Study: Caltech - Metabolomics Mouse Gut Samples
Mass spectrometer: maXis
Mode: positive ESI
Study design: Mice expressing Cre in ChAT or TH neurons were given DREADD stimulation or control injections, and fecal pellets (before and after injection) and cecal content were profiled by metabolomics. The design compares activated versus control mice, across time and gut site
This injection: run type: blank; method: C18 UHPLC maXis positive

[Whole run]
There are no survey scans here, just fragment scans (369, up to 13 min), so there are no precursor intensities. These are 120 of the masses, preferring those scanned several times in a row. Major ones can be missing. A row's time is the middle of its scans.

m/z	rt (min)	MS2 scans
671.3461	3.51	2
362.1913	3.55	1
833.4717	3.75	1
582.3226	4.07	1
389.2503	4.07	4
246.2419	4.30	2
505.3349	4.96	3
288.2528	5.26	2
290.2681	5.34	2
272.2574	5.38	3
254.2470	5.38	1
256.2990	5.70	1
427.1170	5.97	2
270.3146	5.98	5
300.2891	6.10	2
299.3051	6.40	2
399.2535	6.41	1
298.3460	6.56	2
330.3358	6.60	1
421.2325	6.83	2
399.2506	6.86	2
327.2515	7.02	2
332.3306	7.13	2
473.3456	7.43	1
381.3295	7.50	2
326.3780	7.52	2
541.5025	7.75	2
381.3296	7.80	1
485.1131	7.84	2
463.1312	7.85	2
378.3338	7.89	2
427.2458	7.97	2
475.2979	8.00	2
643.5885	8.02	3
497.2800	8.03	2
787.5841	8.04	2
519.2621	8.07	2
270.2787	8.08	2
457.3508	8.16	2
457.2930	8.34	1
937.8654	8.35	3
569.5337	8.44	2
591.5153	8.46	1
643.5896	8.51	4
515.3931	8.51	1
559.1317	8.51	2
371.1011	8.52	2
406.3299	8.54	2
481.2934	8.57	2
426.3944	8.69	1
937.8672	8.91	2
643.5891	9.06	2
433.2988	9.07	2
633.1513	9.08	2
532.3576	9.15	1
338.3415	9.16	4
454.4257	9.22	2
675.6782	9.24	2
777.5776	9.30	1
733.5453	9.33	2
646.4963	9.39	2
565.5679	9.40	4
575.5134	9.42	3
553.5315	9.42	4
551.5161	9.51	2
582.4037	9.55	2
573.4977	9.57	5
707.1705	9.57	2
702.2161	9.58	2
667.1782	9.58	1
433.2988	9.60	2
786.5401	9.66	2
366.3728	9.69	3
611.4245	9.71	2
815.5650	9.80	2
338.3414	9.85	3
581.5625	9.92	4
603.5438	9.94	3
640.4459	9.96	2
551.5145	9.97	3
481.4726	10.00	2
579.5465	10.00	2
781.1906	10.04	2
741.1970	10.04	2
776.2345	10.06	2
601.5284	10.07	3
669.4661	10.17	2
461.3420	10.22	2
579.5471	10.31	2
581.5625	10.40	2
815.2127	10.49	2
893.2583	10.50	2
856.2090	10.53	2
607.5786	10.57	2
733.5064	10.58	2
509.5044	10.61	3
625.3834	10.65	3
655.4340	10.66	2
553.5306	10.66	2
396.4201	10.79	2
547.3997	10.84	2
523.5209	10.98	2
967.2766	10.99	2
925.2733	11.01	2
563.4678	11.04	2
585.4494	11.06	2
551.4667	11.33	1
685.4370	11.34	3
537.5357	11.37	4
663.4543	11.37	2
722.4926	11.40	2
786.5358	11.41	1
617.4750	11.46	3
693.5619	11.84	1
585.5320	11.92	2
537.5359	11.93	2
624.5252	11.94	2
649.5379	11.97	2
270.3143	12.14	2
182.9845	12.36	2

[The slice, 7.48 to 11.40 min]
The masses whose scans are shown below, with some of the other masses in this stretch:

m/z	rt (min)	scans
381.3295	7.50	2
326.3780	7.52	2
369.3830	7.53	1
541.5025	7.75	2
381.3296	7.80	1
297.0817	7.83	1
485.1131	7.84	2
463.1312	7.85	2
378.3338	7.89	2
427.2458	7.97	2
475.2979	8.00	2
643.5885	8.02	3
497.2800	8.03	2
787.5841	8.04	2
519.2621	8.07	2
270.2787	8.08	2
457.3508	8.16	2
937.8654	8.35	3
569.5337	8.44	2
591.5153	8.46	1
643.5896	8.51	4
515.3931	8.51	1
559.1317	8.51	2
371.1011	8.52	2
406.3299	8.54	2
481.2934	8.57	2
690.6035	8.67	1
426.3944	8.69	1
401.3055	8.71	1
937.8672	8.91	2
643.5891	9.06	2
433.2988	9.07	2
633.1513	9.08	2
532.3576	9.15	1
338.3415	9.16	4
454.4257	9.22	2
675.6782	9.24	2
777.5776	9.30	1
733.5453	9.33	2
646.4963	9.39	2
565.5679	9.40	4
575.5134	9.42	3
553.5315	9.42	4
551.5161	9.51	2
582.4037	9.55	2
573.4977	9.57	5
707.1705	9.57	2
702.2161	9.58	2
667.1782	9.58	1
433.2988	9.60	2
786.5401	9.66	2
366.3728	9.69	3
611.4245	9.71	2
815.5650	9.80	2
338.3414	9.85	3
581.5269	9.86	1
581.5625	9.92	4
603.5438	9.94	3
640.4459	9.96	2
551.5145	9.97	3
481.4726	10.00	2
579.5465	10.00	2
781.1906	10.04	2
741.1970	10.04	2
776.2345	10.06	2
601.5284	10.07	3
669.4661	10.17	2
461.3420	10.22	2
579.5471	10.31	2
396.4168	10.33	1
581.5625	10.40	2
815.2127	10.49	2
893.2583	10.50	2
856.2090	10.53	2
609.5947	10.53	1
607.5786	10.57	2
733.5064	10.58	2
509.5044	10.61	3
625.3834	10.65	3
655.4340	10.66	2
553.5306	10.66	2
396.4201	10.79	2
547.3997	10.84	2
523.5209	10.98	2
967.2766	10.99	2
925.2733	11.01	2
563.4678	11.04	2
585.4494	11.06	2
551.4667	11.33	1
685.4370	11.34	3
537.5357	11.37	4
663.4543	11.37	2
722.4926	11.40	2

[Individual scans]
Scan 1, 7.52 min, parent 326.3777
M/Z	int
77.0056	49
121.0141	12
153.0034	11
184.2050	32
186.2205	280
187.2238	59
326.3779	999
Didecyl-dimethylammonium, CCCCCCCCCC[N+](C)(C)CCCCCCCCCC or a close isomer (C22H48N, [M]+). Class: Organonitrogen compounds.
Annotated peaks:
184.2050: C12H26N+
186.2205: C12H28N+
326.3779: C22H48N+ precursor

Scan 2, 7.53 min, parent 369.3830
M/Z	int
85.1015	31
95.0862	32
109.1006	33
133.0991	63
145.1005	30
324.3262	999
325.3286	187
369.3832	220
Formula candidates: C23H49N2O+ 0.70. The first would be C23H48N2O as [M+H]+. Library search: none.

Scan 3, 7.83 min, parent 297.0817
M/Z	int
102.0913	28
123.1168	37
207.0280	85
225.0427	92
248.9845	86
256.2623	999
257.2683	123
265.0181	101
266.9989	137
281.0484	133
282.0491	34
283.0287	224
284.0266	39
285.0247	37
Reads as metal adduct ion.

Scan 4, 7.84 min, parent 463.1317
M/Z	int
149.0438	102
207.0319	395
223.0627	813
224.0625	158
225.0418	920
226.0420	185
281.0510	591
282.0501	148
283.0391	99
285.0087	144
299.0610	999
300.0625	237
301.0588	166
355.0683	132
Formula: undetermined. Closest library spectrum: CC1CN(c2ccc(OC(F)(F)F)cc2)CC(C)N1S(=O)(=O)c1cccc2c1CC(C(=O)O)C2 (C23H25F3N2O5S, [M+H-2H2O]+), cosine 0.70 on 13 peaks; too weak to name it.

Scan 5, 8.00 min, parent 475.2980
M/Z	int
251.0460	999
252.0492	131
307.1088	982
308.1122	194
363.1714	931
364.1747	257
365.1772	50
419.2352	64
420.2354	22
C28H44O4P+; most likely C28H43O4P as [M+H]+. No structure assigned. Class: Organic phosphoric acids and derivatives.
Annotated peaks:
251.0460: C12H12O4P+
307.1088: C16H20O4P+
363.1714: C20H28O4P+
419.2352: C24H36O4P+ (loss of C4H8)

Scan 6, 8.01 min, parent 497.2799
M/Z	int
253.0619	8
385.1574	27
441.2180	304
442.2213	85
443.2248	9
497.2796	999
Comes out with scan 5, and the two masses fit one molecule, C28H43O4P, as [M+H]+ there and [M+Na]+ here. That would make the ion C28H43NaO4P+.

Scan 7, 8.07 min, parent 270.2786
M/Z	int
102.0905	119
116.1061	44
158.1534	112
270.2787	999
C17H36NO+; most likely C17H35NO as [M+H]+. No structure assigned. Class: Fatty Acyls.
Candidates for C17H35NO [M+H]+, with the chance of each:
N-octylnonanamide, CCCCCCCCNC(=O)CCCCCCCC: 0.47
7-methyl-N-octyloctanamide, CCCCCCCCNC(=O)CCCCCC(C)C: 0.08
N-dodecylpentanamide, CCCCCCCCCCCCNC(=O)CCCC: 0.05
other: 0.40
Annotated peaks:
102.0905: C5H12NO+
116.1061: C6H14NO+
158.1534: C9H20NO+
270.2787: C17H36NO+ precursor

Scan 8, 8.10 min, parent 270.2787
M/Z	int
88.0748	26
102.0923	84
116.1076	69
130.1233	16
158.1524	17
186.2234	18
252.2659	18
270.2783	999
C17H36NO+; most likely C17H35NO as [M+H]+. No structure assigned. Class: Fatty Acyls.
Annotated peaks:
88.0748: C4H10NO+
116.1076: C6H14NO+
158.1524: C9H20NO+
252.2659: C17H34N+ (loss of H2O)
270.2783: C17H36NO+ precursor

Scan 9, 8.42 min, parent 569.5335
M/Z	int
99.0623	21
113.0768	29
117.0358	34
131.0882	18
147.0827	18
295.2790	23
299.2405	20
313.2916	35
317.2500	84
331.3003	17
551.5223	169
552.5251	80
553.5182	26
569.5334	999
Neutral losses: H2O to 551.5223. Formula candidates: C36H73O2S+ 0.10. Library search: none.

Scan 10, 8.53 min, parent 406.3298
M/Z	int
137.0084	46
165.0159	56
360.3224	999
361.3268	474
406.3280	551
Tentative composition C25H44NO3+. A better scan would help confirm this.
Candidates for C25H43NO3 [M+H]+, with the chance of each:
2-amino-3-(4-hexadecoxyphenyl)propanoic acid, CCCCCCCCCCCCCCCCOc1ccc(CC(N)C(=O)O)cc1: 0.20
2-(1-methyl-4-octadecanoylpyrrol-2-yl)acetic acid, CCCCCCCCCCCCCCCCCC(=O)c1cc(CC(=O)O)n(C)c1: 0.05
2-(hexadecylamino)-3-(4-hydroxyphenyl)propanoic acid, CCCCCCCCCCCCCCCCNC(Cc1ccc(O)cc1)C(=O)O: 0.03
other: 0.72
Annotated peaks:
360.3224: C24H42NO+ (loss of CH2O2)
406.3280: C25H44NO3+ precursor

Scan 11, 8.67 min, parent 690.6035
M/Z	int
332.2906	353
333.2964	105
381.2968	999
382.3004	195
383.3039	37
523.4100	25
Formula candidates: C43H80NO5+ 0.64. The first would be C43H76O5 as [M+NH4]+. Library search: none.

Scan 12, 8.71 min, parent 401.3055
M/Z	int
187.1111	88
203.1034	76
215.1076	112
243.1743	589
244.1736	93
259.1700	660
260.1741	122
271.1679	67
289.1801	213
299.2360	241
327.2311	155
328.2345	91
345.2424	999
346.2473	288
C26H41O3+; most likely C26H40O3 as [M+H]+. No structure assigned.
Annotated peaks:
187.1111: C13H15O+
243.1743: C17H23O+
259.1700: C17H23O2+
271.1679: C18H23O2+
289.1801: C18H25O3+
299.2360: C21H31O+
327.2311: C22H31O2+ (loss of C4H10O)
345.2424: C22H33O3+ (loss of C4H8)

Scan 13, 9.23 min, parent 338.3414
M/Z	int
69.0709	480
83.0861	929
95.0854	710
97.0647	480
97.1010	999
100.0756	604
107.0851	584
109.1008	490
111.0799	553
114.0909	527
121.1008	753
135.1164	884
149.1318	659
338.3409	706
Composition C22H44NO+; not identified further. Class: Fatty Acyls.
Annotated peaks:
83.0861: C6H11+
95.0854: C7H11+
97.0647: C6H9O+
97.1010: C7H13+
100.0756: C5H10NO+
107.0851: C8H11+
109.1008: C8H13+
111.0799: C7H11O+
114.0909: C6H12NO+
121.1008: C9H13+
135.1164: C10H15+
149.1318: C11H17+
338.3409: C22H44NO+ precursor

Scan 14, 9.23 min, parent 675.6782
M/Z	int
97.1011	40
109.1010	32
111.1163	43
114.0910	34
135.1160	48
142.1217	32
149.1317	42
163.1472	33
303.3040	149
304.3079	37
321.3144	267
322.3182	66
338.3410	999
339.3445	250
Composition C44H87N2O2+; not identified further. Class: Fatty Acyls.
Annotated peaks:
111.1163: C8H15+
135.1160: C10H15+
149.1317: C11H17+
303.3040: C22H39+
321.3144: C22H41O+
338.3410: C22H44NO+

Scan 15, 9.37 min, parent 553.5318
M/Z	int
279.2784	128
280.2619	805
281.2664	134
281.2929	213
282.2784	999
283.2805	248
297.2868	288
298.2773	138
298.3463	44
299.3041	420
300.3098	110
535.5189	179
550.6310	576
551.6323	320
C34H69N2O3+; most likely C34H68N2O3 as [M+H]+. No structure assigned.
Annotated peaks:
279.2784: C18H35N2+
280.2619: C18H34NO+
281.2929: C18H37N2+
282.2784: C18H36NO+
297.2868: C18H37N2O+
298.3463: C20H44N+
299.3041: C18H39N2O+
535.5189: C34H67N2O2+ (loss of H2O)

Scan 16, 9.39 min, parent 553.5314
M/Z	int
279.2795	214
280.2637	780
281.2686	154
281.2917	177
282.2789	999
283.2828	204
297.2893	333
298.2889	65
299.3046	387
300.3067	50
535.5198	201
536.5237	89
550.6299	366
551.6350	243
C34H69N2O3+; most likely C34H68N2O3 as [M+H]+. No structure assigned.
Annotated peaks:
279.2795: C18H35N2+
280.2637: C18H34NO+
282.2789: C18H36NO+
297.2893: C18H37N2O+
299.3046: C18H39N2O+
535.5198: C34H67N2O2+ (loss of H2O)

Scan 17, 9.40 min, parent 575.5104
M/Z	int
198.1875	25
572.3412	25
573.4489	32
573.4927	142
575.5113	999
Comes out with scan 15, and together they fit one molecule, C34H68N2O3, as [M+H]+ there and [M+Na]+ here. So this ion is probably C34H68N2NaO3+.

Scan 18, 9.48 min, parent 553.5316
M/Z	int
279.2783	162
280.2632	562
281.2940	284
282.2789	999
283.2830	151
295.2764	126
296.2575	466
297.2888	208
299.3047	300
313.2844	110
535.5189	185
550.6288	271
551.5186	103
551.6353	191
C34H69N2O3+; most likely C34H68N2O3 as [M+H]+. No structure assigned.
Annotated peaks:
279.2783: C18H35N2+
280.2632: C18H34NO+
281.2940: C18H37N2+
282.2789: C18H36NO+
296.2575: C18H34NO2+
297.2888: C18H37N2O+
299.3047: C18H39N2O+
313.2844: C18H37N2O2+
535.5189: C34H67N2O2+ (loss of H2O)

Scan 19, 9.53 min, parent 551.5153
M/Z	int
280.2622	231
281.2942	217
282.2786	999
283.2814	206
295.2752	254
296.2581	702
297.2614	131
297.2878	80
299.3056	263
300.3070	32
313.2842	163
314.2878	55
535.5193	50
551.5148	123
Formula candidates: C34H67N2O3+ 0.68. The first would be C34H66N2O3 as [M+H]+. If C34H67N2O3+: assigned ions: 313.2842 C18H37N2O2+, 299.3056 C18H39N2O+, 297.2878 C18H37N2O+, 296.2581 C18H34NO2+, 295.2752 C18H35N2O+, 282.2786 C18H36NO+, 281.2942 C18H37N2+, 280.2622 C18H34NO+. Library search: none.

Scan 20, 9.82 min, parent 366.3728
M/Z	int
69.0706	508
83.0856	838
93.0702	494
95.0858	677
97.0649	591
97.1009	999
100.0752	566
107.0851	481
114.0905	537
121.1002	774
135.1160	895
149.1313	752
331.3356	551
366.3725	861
A weak lead: FA 24:1 amide, C24H47NO, [M+H]+.
Annotated peaks:
69.0706: C5H9+
83.0856: C6H11+
93.0702: C7H9+
95.0858: C7H11+
97.0649: C6H9O+
97.1009: C7H13+
100.0752: C5H10NO+
107.0851: C8H11+
114.0905: C6H12NO+
121.1002: C9H13+
135.1160: C10H15+
149.1313: C11H17+
331.3356: C24H43+ (loss of H2O + NH3)
366.3725: C24H48NO+ precursor

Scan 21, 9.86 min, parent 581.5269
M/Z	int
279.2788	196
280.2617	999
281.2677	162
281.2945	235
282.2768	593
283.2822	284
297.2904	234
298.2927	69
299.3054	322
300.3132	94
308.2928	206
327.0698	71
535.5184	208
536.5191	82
Tentative composition C35H69N2O4+.
Annotated peaks:
279.2788: C18H35N2+
280.2617: C18H34NO+
281.2945: C18H37N2+
282.2768: C18H36NO+
297.2904: C18H37N2O+
299.3054: C18H39N2O+
308.2928: C20H38NO+
535.5184: C34H67N2O2+ (loss of CH2O2)

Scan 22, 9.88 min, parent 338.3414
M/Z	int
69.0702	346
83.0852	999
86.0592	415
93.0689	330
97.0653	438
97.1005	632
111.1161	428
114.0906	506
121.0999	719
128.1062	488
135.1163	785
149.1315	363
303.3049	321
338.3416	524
Composition C22H44NO+; not identified further. Class: Fatty Acyls.
Annotated peaks:
69.0702: C5H9+
83.0852: C6H11+
86.0592: C4H8NO+
93.0689: C7H9+
97.0653: C6H9O+
97.1005: C7H13+
111.1161: C8H15+
114.0906: C6H12NO+
121.0999: C9H13+
128.1062: C7H14NO+
135.1163: C10H15+
149.1315: C11H17+
303.3049: C22H39+ (loss of H2O + NH3)
338.3416: C22H44NO+ precursor

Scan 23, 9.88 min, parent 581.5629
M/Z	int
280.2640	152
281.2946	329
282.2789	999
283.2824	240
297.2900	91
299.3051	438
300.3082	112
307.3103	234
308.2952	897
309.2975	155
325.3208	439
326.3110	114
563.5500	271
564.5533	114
C36H73N2O3+; most likely C36H72N2O3 as [M+H]+. No structure assigned. Class: Fatty Acyls.
Candidates for C36H72N2O3 [M+H]+, with the chance of each:
CCCCCCCCCCCCCCCC(=O)NCCNC(=O)CCCCCCCCCCC(O)CCCCCC (in silico): 0.21
other: 0.79
Annotated peaks:
280.2640: C18H34NO+
281.2946: C18H37N2+
282.2789: C18H36NO+
297.2900: C18H37N2O+
299.3051: C18H39N2O+
307.3103: C20H39N2+
308.2952: C20H38NO+
325.3208: C20H41N2O+
563.5500: C36H71N2O2+ (loss of H2O)

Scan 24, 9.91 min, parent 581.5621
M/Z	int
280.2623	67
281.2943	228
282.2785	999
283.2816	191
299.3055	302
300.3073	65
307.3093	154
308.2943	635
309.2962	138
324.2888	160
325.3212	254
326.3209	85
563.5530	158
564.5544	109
C36H73N2O3+; most likely C36H72N2O3 as [M+H]+. No structure assigned. Class: Fatty Acyls.
Candidates for C36H72N2O3 [M+H]+, with the chance of each:
CCCCCCCCCCCCCCCC(=O)NCCNC(=O)CCCCCCCCCCC(O)CCCCCC (in silico): 0.21
other: 0.79
Annotated peaks:
280.2623: C18H34NO+
281.2943: C18H37N2+
282.2785: C18H36NO+
299.3055: C18H39N2O+
307.3093: C20H39N2+
308.2943: C20H38NO+
324.2888: C20H38NO2+
325.3212: C20H41N2O+

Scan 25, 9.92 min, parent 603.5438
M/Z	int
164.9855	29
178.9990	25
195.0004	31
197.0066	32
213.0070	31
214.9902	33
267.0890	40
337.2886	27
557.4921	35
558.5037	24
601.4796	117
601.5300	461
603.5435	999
Appears at about the same time as scan 23, and together they fit one molecule, C36H72N2O3, as [M+H]+ there and [M+Na]+ here. So this ion is probably C36H72N2NaO3+.

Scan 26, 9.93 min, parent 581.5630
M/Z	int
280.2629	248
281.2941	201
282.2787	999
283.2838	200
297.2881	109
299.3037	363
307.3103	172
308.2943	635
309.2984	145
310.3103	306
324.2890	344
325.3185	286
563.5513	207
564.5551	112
C36H73N2O3+; most likely C36H72N2O3 as [M+H]+. No structure assigned.
Annotated peaks:
280.2629: C18H34NO+
281.2941: C18H37N2+
282.2787: C18H36NO+
297.2881: C18H37N2O+
299.3037: C18H39N2O+
307.3103: C20H39N2+
308.2943: C20H38NO+
310.3103: C20H40NO+
324.2890: C20H38NO2+
325.3185: C20H41N2O+
563.5513: C36H71N2O2+ (loss of H2O)

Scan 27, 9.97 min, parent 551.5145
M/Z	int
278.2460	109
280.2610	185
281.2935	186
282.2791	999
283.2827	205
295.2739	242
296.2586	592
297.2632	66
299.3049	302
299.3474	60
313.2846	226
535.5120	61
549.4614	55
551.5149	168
Tentative composition C34H67N2O3+.
Annotated peaks:
278.2460: C18H32NO+
280.2610: C18H34NO+
281.2935: C18H37N2+
282.2791: C18H36NO+
295.2739: C18H35N2O+
296.2586: C18H34NO2+
299.3049: C18H39N2O+
313.2846: C18H37N2O2+
551.5149: C34H67N2O3+ precursor

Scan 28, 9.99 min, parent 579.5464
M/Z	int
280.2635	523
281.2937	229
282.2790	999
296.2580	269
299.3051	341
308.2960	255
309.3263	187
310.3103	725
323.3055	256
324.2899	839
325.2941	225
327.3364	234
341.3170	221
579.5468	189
C36H71N2O3+; most likely C36H70N2O3 as [M+H]+. No structure assigned.
Candidates for C36H70N2O3 [M+H]+, with the chance of each:
CCCCCCCCCCCCCCCC(=O)NCCN(C(C)=O)C(=O)CCCCCCCCCCCCCCC (in silico): 0.13
CCCCCCCCCCCCCCCC(=O)N(CCNC(C)=O)C(=O)CCCCCCCCCCCCCCC (in silico): 0.03
other: 0.84
Annotated peaks:
280.2635: C18H34NO+
281.2937: C18H37N2+
282.2790: C18H36NO+
296.2580: C18H34NO2+
299.3051: C18H39N2O+
309.3263: C20H41N2+
310.3103: C20H40NO+
323.3055: C20H39N2O+
324.2899: C20H38NO2+
327.3364: C20H43N2O+
341.3170: C20H41N2O2+
579.5468: C36H71N2O3+ precursor

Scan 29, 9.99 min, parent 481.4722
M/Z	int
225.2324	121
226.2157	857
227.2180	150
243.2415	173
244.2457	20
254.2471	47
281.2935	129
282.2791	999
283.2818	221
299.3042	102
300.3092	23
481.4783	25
C30H61N2O2+; most likely C30H60N2O2 as [M+H]+. No structure assigned.
Candidates for C30H60N2O2 [M+H]+, with the chance of each:
CCCCCCCCCCCCCCCC(=O)NCCNC(=O)CCCCCCCCCCC (in silico): 0.18
other: 0.82
Annotated peaks:
225.2324: C14H29N2+
226.2157: C14H28NO+
243.2415: C14H31N2O+
254.2471: C16H32NO+
281.2935: C18H37N2+
282.2791: C18H36NO+
299.3042: C18H39N2O+

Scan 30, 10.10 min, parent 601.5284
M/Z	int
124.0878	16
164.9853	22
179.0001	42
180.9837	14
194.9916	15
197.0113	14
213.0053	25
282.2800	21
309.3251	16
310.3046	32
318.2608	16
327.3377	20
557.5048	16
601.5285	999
Elutes with scan 28, and the two masses fit one molecule, C36H70N2O3, as [M+H]+ there and [M+Na]+ here. That would make the ion C36H70N2NaO3+.

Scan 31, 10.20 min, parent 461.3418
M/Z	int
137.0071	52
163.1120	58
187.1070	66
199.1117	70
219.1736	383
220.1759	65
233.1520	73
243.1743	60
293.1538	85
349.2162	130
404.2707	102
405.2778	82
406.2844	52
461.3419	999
Tentative composition C32H45O2+.
Candidates for C32H44O2 [M+H]+, with the chance of each:
CC(C)(C)C1=CC(=CC=CC=C2C=C(C(C)(C)C)C(=O)C(C(C)(C)C)=C2)C=C(C(C)(C)C)C1=O: 0.37
other: 0.63
Annotated peaks:
163.1120: C11H15O+
199.1117: C14H15O+
219.1736: C15H23O+
233.1520: C15H21O2+
243.1743: C17H23O+
293.1538: C20H21O2+
349.2162: C24H29O2+
404.2707: C28H36O2+•
405.2778: C28H37O2+ (loss of C4H8)
406.2844: C28H38O2+•

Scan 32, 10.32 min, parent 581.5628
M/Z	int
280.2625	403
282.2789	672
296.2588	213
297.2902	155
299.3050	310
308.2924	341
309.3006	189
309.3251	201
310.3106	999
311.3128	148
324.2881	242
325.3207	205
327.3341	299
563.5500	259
C36H73N2O3+; most likely C36H72N2O3 as [M+H]+. No structure assigned.
Annotated peaks:
280.2625: C18H34NO+
282.2789: C18H36NO+
296.2588: C18H34NO2+
297.2902: C18H37N2O+
299.3050: C18H39N2O+
308.2924: C20H38NO+
309.3251: C20H41N2+
310.3106: C20H40NO+
324.2881: C20H38NO2+
325.3207: C20H41N2O+
327.3341: C20H43N2O+
563.5500: C36H71N2O2+ (loss of H2O)

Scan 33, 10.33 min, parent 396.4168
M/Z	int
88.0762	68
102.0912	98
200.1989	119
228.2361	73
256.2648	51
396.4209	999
Tentatively N-tetradecyldodecanamide, CCCCCCCCCCCCCCNC(=O)CCCCCCCCCCC or a related isomer (C26H53NO, [M+H]+).
Candidates for C26H53NO [M+H]+, with the chance of each:
N-tetradecyldodecanamide, CCCCCCCCCCCCCCNC(=O)CCCCCCCCCCC: 0.16
other: 0.84
Annotated peaks:
88.0762: C4H10NO+
102.0912: C5H12NO+
200.1989: C12H26NO+
396.4209: C26H54NO+ precursor

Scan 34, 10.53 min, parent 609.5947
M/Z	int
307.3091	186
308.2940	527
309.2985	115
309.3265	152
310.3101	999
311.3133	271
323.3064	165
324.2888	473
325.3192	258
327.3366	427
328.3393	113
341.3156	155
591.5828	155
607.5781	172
Tentatively 12-hydroxy-N-[2-(octadecanoylamino)ethyl]octadecanamide, CCCCCCCCCCCCCCCCCC(=O)NCCNC(=O)CCCCCCCCCCC(O)CCCCCC or a related isomer (C38H76N2O3, [M+H]+). Class: Fatty Acyls.
Annotated peaks:
307.3091: C20H39N2+
308.2940: C20H38NO+
309.3265: C20H41N2+
310.3101: C20H40NO+
323.3064: C20H39N2O+
324.2888: C20H38NO2+
325.3192: C20H41N2O+
327.3366: C20H43N2O+
341.3156: C20H41N2O2+
591.5828: C38H75N2O2+ (loss of H2O)

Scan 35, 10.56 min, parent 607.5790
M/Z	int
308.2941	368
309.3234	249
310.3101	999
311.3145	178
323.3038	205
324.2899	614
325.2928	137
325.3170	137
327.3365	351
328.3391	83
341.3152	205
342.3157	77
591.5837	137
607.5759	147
C38H75N2O3+; most likely C38H74N2O3 as [M+H]+. No structure assigned. Class: Fatty Acyls.
Annotated peaks:
308.2941: C20H38NO+
309.3234: C20H41N2+
310.3101: C20H40NO+
323.3038: C20H39N2O+
324.2899: C20H38NO2+
327.3365: C20H43N2O+
341.3152: C20H41N2O2+
607.5759: C38H75N2O3+ precursor

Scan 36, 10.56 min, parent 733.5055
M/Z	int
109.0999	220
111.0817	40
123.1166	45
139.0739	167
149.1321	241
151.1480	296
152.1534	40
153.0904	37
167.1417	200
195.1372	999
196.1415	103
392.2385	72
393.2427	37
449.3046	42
By mass alone: 151.1480 C11H19+, 149.1321 C11H17+. Formula: undetermined. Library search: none.

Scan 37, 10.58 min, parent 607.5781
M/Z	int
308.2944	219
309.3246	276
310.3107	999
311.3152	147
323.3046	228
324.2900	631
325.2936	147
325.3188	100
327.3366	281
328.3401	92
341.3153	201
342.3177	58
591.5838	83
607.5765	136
C38H75N2O3+; most likely C38H74N2O3 as [M+H]+. No structure assigned. Class: Fatty Acyls.
Annotated peaks:
308.2944: C20H38NO+
309.3246: C20H41N2+
310.3107: C20H40NO+
323.3046: C20H39N2O+
324.2900: C20H38NO2+
325.3188: C20H41N2O+
327.3366: C20H43N2O+
341.3153: C20H41N2O2+
607.5765: C38H75N2O3+ precursor

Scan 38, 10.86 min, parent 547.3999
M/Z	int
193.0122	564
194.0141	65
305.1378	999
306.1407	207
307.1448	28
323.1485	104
C33H55O6+; most likely C33H54O6 as [M+H]+. No structure assigned. Class: Benzene and substituted derivatives.
Candidates for C33H54O6 [M+H]+, with the chance of each:
Tris(2-ethylhexyl)trimellitate, CCCCC(CC)COC(=O)c1ccc(C(=O)OCC(CC)CCCC)c(C(=O)OCC(CC)CCCC)c1: 0.27
trioctyl benzene-1,2,4-tricarboxylate, CCCCCCCCOC(=O)c1ccc(C(=O)OCCCCCCCC)c(C(=O)OCCCCCCCC)c1: 0.19
tris(6-methylheptyl) benzene-1,2,4-tricarboxylate, CC(C)CCCCCOC(=O)c1ccc(C(=O)OCCCCCC(C)C)c(C(=O)OCCCCCC(C)C)c1: 0.05
trioctan-2-yl benzene-1,2,4-tricarboxylate, CCCCCCC(C)OC(=O)c1ccc(C(=O)OC(C)CCCCCC)c(C(=O)OC(C)CCCCCC)c1: 0.04
other: 0.45
Annotated peaks:
193.0122: C9H5O5+
305.1378: C17H21O5+
323.1485: C17H23O6+

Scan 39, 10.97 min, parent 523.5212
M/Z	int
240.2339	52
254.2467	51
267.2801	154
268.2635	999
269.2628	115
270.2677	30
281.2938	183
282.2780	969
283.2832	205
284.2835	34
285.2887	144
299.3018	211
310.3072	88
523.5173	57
C33H67N2O2+; most likely C33H66N2O2 as [M+H]+. No structure assigned. Class: Fatty Acyls.
Candidates for C33H66N2O2 [M+H]+, with the chance of each:
N-[(hexadecanoylamino)methyl]hexadecanamide, CCCCCCCCCCCCCCCC(=O)NCNC(=O)CCCCCCCCCCCCCCC: 0.11
CCCCCCCCCCCCCCCC(=O)NCCNC(=O)CCCCCCCCCCCCCC (in silico): 0.07
N-[3-(pentadecanoylamino)propyl]pentadecanamide, CCCCCCCCCCCCCCC(=O)NCCCNC(=O)CCCCCCCCCCCCCC: 0.04
other: 0.78
Annotated peaks:
254.2467: C16H32NO+
267.2801: C17H35N2+
268.2635: C17H34NO+
281.2938: C18H37N2+
282.2780: C18H36NO+
285.2887: C17H37N2O+
310.3072: C20H40NO+
523.5173: C33H67N2O2+ precursor

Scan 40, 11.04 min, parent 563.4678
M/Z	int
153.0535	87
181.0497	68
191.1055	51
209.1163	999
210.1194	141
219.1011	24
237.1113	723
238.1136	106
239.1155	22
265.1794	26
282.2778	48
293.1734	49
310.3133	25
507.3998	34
C35H63O5+; most likely C35H62O5 as [M+H]+. No structure assigned.
Annotated peaks:
153.0535: C8H9O3+
181.0497: C9H9O4+
191.1055: C12H15O2+
209.1163: C12H17O3+
237.1113: C13H17O4+
293.1734: C17H25O4+

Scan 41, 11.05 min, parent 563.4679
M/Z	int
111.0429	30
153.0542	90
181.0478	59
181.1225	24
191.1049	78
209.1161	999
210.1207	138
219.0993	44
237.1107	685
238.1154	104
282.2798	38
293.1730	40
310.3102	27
Composition C35H63O5+; not identified further. A better scan would help confirm this.
Annotated peaks:
153.0542: C8H9O3+
181.0478: C9H9O4+
191.1049: C12H15O2+
209.1161: C12H17O3+
219.0993: C13H15O3+
237.1107: C13H17O4+
293.1730: C17H25O4+

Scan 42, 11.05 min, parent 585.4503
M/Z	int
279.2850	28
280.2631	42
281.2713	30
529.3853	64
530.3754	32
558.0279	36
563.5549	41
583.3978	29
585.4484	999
Comes out with scan 40, and together they fit one molecule, C35H62O5, as [M+H]+ there and [M+Na]+ here. The ion is then C35H62NaO5+.

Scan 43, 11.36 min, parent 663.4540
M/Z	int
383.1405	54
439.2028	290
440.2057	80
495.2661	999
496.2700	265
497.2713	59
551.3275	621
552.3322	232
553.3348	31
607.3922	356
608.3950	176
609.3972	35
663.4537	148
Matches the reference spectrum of Tris(2,4-di-tert-butylphenyl)phosphate. Formula C42H63O4P, ion [M+H]+, structure C(C)(C)(C)c1cc(C(C)(C)C)ccc1OP(=O)(Oc1ccc(C(C)(C)C)cc1C(C)(C)C)Oc1ccc(C(C)(C)C)cc1C(C)(C)C. Class: Organic phosphoric acids and derivatives.
Annotated peaks:
383.1405: C22H24O4P+
439.2028: C26H32O4P+
495.2661: C30H40O4P+
551.3275: C34H48O4P+
607.3922: C38H56O4P+ (loss of C4H8)
663.4537: C42H64O4P+ precursor

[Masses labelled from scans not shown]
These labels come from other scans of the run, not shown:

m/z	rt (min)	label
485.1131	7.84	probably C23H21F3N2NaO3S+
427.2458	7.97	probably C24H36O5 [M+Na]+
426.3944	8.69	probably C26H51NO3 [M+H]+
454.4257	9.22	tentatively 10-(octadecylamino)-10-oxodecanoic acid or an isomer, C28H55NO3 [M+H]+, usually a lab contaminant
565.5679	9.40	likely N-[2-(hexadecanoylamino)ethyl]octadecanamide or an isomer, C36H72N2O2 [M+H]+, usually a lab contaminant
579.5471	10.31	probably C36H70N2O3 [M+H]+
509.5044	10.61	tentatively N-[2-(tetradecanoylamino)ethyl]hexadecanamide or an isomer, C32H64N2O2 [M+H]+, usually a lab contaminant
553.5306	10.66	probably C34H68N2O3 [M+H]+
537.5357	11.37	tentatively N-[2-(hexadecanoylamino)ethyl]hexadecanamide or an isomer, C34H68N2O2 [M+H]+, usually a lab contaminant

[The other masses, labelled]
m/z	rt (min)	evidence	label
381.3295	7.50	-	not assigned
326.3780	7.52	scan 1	Didecyl-dimethylammonium or an isomer, C22H48N [M]+, usually a lab contaminant
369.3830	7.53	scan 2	not assigned
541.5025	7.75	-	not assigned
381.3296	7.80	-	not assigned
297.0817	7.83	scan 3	probably a metal adduct ion
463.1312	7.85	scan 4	not assigned
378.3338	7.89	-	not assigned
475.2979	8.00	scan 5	probably C28H43O4P [M+H]+
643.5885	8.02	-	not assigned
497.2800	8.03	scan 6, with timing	probably [M+Na]+ of the molecule that gives 475.2979 (C28H43O4P)
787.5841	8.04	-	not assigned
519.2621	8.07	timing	probably [M+2Na-H]+ of the molecule that gives 475.2979 (C28H43O4P)
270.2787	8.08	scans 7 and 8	probably C17H35NO [M+H]+
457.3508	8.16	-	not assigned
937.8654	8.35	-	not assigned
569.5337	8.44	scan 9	not assigned
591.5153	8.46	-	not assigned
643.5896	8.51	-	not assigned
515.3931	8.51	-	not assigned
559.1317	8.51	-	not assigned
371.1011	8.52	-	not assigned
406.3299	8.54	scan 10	tentatively C25H44NO3+
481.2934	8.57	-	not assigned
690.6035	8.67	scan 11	not assigned
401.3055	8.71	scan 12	probably C26H40O3 [M+H]+
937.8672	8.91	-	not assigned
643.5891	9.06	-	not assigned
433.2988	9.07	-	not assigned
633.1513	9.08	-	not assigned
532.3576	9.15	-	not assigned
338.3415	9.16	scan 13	C22H44NO+
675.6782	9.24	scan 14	C44H87N2O2+
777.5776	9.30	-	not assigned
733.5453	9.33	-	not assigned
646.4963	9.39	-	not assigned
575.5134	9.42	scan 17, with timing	probably [M+Na]+ of the molecule that gives 553.5315 (C34H68N2O3)
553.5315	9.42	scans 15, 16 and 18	probably C34H68N2O3 [M+H]+
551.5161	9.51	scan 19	not assigned
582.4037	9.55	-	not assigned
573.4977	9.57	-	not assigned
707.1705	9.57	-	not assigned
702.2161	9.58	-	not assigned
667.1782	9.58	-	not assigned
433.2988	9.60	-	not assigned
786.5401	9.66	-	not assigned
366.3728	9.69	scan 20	tentatively FA 24:1 amide, C24H47NO [M+H]+, usually a lab contaminant
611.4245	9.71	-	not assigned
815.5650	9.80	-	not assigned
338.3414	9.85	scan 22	C22H44NO+
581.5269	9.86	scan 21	tentatively C35H69N2O4+
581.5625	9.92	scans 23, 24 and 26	probably C36H72N2O3 [M+H]+
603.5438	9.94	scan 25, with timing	probably [M+Na]+ of the molecule that gives 581.5625 (C36H72N2O3)
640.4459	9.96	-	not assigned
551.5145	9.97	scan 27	tentatively C34H67N2O3+
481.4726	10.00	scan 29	probably C30H60N2O2 [M+H]+
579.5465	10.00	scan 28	probably C36H70N2O3 [M+H]+
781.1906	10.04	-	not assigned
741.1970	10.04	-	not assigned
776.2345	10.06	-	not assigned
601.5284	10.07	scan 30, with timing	probably [M+Na]+ of the molecule that gives 579.5465 (C36H70N2O3)
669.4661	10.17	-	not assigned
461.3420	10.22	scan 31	tentatively C32H45O2+
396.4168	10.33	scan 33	tentatively N-tetradecyldodecanamide or an isomer, C26H53NO [M+H]+
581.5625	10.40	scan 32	probably C36H72N2O3 [M+H]+
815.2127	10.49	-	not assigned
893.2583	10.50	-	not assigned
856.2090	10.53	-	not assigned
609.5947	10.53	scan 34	tentatively 12-hydroxy-N-[2-(octadecanoylamino)ethyl]octadecanamide or an isomer, C38H76N2O3 [M+H]+, usually a lab contaminant
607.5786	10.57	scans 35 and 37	probably C38H74N2O3 [M+H]+
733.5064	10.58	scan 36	not assigned
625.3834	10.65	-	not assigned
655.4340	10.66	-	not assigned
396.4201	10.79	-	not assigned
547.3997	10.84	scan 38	probably C33H54O6 [M+H]+
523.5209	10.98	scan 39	probably C33H66N2O2 [M+H]+
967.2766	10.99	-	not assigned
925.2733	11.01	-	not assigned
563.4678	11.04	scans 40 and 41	probably C35H62O5 [M+H]+
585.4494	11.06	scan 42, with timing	probably [M+Na]+ of the molecule that gives 563.4678 (C35H62O5)
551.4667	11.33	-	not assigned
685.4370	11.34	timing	probably [M+Na]+ of the molecule that gives 663.4543 (putatively Tris(2,4-di-tert-butylphenyl)phosphate), usually a lab contaminant
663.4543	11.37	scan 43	putatively Tris(2,4-di-tert-butylphenyl)phosphate, C42H63O4P [M+H]+, usually a lab contaminant
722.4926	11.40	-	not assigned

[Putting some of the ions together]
- At 8.00 min, 3 masses probably come from one molecule, C28H43O4P: 475.2979 [M+H]+, 497.2800 [M+Na]+ and 519.2621 [M+2Na-H]+.
- At 9.42 min, 2 masses probably come from one molecule, C34H68N2O3: 553.5315 [M+H]+ and 575.5134 [M+Na]+.
- At 9.92 min, 2 masses probably come from one molecule, C36H72N2O3: 581.5625 [M+H]+ and 603.5438 [M+Na]+.
- At 10.00 min, 2 masses probably come from one molecule, C36H70N2O3: 579.5465 [M+H]+ and 601.5284 [M+Na]+.
- At 11.04 min, 2 masses probably come from one molecule, C35H62O5: 563.4678 [M+H]+ and 585.4494 [M+Na]+.
- At 11.37 min, 2 masses probably come from one molecule, putatively Tris(2,4-di-tert-butylphenyl)phosphate (C42H63O4P), usually a lab contaminant: 663.4543 [M+H]+ and 685.4370 [M+Na]+.